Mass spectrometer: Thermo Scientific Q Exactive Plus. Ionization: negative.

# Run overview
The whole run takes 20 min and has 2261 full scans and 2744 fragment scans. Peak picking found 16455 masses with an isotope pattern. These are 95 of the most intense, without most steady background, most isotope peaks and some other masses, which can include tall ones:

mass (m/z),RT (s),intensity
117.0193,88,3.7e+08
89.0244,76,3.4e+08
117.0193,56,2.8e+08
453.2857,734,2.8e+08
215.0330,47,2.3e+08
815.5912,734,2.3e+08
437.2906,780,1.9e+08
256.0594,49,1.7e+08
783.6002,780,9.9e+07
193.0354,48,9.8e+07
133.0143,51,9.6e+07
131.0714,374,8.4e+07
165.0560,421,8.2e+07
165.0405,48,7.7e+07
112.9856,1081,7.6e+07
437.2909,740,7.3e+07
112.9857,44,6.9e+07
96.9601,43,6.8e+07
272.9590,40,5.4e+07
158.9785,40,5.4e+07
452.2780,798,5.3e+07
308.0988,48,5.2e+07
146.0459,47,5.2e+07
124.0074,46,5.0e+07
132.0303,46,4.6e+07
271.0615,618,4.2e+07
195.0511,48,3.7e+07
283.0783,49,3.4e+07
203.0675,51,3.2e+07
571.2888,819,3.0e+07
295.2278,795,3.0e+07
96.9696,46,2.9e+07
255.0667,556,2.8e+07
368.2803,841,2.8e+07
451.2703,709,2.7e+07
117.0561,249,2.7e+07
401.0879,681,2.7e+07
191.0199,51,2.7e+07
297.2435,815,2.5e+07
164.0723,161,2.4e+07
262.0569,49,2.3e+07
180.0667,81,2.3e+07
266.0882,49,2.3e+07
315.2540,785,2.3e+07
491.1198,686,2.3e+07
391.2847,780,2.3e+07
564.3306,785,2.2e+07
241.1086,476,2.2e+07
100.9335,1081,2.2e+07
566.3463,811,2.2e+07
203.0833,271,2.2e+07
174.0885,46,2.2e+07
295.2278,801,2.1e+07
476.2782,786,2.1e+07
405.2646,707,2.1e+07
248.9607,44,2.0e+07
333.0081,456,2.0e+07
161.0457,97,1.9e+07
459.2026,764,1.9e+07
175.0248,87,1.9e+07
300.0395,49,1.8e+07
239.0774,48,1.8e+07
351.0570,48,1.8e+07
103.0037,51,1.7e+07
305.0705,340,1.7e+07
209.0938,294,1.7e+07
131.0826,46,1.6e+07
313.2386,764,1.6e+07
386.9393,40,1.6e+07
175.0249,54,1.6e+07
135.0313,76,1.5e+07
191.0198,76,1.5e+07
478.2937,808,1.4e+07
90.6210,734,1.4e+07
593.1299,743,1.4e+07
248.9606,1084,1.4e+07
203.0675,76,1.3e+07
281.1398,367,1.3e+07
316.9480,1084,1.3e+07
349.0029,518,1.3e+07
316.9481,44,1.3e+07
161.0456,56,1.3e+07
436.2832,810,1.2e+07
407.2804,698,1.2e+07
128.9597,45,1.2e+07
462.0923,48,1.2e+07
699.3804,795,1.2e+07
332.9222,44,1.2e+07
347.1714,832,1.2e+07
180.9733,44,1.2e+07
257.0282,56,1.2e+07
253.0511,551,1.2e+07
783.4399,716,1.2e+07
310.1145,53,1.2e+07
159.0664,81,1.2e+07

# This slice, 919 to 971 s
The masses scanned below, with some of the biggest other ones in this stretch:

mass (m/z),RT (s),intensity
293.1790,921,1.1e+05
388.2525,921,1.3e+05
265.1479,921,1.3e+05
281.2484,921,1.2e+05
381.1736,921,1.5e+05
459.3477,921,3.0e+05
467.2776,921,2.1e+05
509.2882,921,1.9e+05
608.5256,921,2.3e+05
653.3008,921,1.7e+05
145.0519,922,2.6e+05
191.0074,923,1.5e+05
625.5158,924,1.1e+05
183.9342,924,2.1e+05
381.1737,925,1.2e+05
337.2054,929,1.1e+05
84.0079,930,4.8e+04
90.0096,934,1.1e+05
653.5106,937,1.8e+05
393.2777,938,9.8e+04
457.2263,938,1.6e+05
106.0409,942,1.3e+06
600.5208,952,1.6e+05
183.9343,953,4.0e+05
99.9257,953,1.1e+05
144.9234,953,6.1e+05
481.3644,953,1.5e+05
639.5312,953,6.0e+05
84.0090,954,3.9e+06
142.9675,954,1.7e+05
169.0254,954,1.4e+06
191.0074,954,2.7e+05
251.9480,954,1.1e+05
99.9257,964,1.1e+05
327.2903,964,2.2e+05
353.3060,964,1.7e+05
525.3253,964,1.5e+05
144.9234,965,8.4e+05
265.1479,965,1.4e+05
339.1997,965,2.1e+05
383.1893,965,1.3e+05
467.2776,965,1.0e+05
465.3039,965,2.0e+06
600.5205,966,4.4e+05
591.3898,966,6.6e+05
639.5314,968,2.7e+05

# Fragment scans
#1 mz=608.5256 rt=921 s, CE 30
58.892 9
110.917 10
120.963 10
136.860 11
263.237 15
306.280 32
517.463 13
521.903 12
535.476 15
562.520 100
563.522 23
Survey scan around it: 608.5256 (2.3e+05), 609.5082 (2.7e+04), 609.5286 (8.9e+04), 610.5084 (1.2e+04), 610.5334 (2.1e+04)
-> Composition C37H70NO5-; not identified further. (p = 0.99). Class: Sphingolipids.
Annotated peaks: 562.520 C36H68NO3- loss of CH2O2; 517.463 C34H61O3- loss of C3H9NO2; 306.280 C20H36NO-; 263.237 C18H31O-

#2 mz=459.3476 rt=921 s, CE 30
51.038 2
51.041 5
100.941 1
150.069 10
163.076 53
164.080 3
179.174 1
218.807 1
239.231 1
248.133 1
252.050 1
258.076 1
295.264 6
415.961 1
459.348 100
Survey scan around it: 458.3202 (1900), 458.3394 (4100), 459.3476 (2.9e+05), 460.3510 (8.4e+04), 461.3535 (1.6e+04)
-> Ranked ion formulas (unconfirmed): C29H47O4-, score 0.73. Top candidate: [M-H]- of C29H48O4. If C29H47O4-: peaks explained: 295.264 C19H35O2-, 163.076 C10H11O2-.

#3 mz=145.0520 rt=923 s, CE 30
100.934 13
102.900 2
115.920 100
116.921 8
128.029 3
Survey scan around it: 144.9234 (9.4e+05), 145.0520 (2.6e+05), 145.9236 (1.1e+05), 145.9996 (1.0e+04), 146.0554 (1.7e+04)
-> Reads as inorganic or metal-containing ion. (p = 0.80) The spectrum may be mixed.

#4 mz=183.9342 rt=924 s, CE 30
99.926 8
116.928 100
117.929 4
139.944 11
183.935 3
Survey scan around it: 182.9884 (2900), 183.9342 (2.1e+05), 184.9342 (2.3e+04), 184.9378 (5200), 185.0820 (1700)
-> Reads as inorganic or metal-containing ion. (p = 0.80)

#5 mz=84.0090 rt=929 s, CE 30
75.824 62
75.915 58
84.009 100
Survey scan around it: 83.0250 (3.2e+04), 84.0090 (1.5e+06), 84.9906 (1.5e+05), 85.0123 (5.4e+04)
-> Tentative composition C3H2NO2-. May be an in-source fragment. Much of the strong signal is not assigned to this ion.

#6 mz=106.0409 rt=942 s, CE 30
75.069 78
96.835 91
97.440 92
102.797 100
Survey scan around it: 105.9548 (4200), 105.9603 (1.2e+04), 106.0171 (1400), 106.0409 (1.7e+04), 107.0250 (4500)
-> Tentative composition C5H4N3-. A better scan would help confirm this. Much of the strong signal is not assigned to this ion. The spectrum may be mixed.

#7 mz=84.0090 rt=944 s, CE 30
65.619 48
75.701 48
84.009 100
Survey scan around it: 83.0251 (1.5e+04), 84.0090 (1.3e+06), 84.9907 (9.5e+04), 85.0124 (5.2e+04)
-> Composition C3H2NO2-; not identified further. May be an in-source fragment.

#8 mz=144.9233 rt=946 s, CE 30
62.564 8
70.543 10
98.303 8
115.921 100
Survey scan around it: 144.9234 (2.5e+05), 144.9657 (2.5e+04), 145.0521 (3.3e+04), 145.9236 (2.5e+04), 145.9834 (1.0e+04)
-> Reads as inorganic or metal-containing ion. A better scan would help confirm this. (p = 0.77)

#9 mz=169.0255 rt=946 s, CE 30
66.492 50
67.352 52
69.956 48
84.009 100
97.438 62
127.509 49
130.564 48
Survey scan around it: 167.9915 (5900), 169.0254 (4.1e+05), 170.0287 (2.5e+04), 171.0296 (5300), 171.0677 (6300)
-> Composition C6H5N2O4-; not identified further. Much of the strong signal is not assigned to this ion.

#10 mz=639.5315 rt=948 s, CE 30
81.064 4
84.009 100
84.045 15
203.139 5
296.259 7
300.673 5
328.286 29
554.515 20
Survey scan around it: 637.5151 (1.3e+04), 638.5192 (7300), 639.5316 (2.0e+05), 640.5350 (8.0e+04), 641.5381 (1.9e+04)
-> Ranked ion formulas (unconfirmed): C37H71N2O6-, score 0.66. If C37H71N2O6-: assigned product ions: 554.515 C34H68NO4-, 328.286 C19H38NO3-, 296.259 C18H34NO2-, 84.045 C4H6NO-, 84.009 C3H2NO2-.

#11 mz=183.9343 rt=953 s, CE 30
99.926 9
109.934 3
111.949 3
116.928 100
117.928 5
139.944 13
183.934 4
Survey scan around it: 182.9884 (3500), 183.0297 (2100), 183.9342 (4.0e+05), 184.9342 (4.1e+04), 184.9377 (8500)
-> Reads as inorganic or metal-containing ion. (p = 0.80)

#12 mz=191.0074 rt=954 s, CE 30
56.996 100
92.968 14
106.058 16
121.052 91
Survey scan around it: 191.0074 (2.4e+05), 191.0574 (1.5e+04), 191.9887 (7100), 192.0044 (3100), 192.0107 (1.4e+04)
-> Composition C6H4N2NaO4-; not identified further. Another ion of the same compound would help confirm this. Much of the strong signal is not assigned to this ion.

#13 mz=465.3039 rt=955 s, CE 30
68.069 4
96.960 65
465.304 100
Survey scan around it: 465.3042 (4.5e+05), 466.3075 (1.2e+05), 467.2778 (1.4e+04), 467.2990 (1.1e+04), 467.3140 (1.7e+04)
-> [M-H]- of C27H46O4S; a weak lead is cholesterol sulfate, CC(C)CCCC(C)C1CCC2C3CC=C4CC(OS(=O)(=O)O)CCC4(C)C3CCC12C or something close to it. (p = 0.52). Class: Steroids and steroid derivatives.
Chance of each structure for C27H46O4S [M-H]-: cholesterol sulfate, CC(C)CCCC(C)C1CCC2C3CC=C4CC(OS(=O)(=O)O)CCC4(C)C3CCC12C, p=0.48; CC(CCC(C)(C)C)C1CCC2C3CC=C4CC(OS(=O)(=O)O)CCC4(C)C3CCC12C, p=0.08; CC(C)CCCC(C)C1CC2C3CC=C4CC(OS(=O)(=O)O)CCC4(C)C3CCC2(C)C1, p=0.07; something else, p=0.37
Annotated peaks: 465.304 precursor; 96.960 HO4S-

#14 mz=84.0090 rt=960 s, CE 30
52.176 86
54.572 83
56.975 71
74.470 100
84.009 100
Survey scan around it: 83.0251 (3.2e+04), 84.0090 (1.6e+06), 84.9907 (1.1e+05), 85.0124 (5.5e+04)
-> Tentative composition C3H2NO2-. May be an in-source fragment. Much of the strong signal is not assigned to this ion.

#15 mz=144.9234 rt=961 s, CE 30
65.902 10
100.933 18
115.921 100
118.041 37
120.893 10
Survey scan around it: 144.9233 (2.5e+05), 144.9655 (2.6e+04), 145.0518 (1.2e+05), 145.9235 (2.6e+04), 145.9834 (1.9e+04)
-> Reads as inorganic or metal-containing ion. A better scan would help confirm this. (p = 0.78)

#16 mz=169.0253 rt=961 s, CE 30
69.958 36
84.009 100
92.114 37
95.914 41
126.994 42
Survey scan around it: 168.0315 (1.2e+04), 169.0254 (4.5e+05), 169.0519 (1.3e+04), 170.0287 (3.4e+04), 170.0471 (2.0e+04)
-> Composition C6H5N2O4-; not identified further. Much of the strong signal is not assigned to this ion.

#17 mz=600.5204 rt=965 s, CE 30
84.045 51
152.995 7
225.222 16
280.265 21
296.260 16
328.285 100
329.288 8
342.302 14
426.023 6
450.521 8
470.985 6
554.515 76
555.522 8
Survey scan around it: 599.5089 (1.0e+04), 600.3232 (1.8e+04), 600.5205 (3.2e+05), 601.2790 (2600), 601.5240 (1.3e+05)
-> Composition C35H70NO6-; not identified further. (p = 1.00). Class: Sphingolipids.
Annotated peaks: 554.515 C34H68NO4- loss of CH2O2; 342.302 C20H40NO3-; 328.285 C19H38NO3-; 296.260 C18H34NO2-; 280.265 C18H34NO-; 225.222 C15H29O-; 84.045 C4H6NO-

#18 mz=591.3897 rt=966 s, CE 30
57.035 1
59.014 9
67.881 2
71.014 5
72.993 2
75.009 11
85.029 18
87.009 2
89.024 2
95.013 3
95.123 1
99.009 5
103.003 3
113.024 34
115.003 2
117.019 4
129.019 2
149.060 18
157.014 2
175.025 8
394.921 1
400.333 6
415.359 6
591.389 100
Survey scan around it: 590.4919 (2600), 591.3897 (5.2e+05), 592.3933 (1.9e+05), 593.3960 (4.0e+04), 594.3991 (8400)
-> Likely formula C34H56O8 ([M-H]-, ion C34H55O8-). (p = 0.97). Class: Prenol lipids.
Chance of each structure for C34H56O8 [M-H]-: Cc1c(OC2OC(C(=O)O)C(O)C(O)C2O)cc2c(c1C)OC(C)(CCCC(C)CCCC(C)CCCC(C)C)CC2 (in silico), p=0.15; something else, p=0.85
Annotated peaks: 591.389 precursor; 415.359 C28H47O2-; 400.333 C27H44O2-•; 175.025 C6H7O6-; 157.014 C6H5O5-; 149.060 C9H9O2-; 129.019 C5H5O4-; 117.019 C4H5O4-; 115.003 C4H3O4-; 113.024 C5H5O3-; 103.003 C3H3O4-; 99.009 C4H3O3-; 95.013 C5H3O2-; 89.024 C3H5O3-; 87.009 C3H3O3-; 85.029 C4H5O2-; 75.009 C2H3O3-; 72.993 C2HO3-; 71.014 C3H3O2-; 59.014 C2H3O2-; 57.035 C3H5O-

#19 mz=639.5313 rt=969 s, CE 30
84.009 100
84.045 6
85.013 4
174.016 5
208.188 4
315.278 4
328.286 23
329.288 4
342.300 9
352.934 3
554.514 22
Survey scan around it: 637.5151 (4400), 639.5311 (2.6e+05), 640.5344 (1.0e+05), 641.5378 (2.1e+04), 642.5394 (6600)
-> Ranked ion formulas (unconfirmed): C37H71N2O6-, score 0.36.

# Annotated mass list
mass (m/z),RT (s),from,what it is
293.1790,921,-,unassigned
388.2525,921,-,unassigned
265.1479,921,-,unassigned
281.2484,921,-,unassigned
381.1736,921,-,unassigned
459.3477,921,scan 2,unassigned
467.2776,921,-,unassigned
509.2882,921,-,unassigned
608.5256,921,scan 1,C37H70NO5-
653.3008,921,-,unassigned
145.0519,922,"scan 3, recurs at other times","probably an inorganic or metal-containing ion (perhaps background, or a peak's tail)"
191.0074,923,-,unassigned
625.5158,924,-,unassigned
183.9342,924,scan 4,probably an inorganic or metal-containing ion
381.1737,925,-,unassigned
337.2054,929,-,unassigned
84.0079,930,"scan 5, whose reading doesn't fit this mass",unassigned
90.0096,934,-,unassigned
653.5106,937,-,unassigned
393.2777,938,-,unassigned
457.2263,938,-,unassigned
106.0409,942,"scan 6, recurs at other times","tentatively C5H4N3- (the spectrum may be mixed) (perhaps background, or a peak's tail)"
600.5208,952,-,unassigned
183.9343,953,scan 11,probably an inorganic or metal-containing ion
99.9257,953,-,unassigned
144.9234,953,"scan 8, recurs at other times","probably an inorganic or metal-containing ion (perhaps background, or a peak's tail)"
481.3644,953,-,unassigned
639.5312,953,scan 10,unassigned
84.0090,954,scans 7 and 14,probably C3H2NO2-
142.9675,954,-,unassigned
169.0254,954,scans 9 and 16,probably C6H5N2O4- (the spectrum may be mixed)
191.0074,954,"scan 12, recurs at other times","probably C6H4N2NaO4- (the spectrum may be mixed) (perhaps background, or a peak's tail)"
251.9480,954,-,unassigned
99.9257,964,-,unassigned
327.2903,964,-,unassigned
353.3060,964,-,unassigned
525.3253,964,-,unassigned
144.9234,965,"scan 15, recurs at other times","probably an inorganic or metal-containing ion (perhaps background, or a peak's tail)"
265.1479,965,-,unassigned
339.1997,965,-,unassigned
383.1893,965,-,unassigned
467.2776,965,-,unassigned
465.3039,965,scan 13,"tentatively cholesterol sulfate or an isomer, C27H46O4S [M-H]-"
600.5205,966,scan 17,C35H70NO6-
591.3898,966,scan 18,probably C34H56O8 [M-H]-
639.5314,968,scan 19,unassigned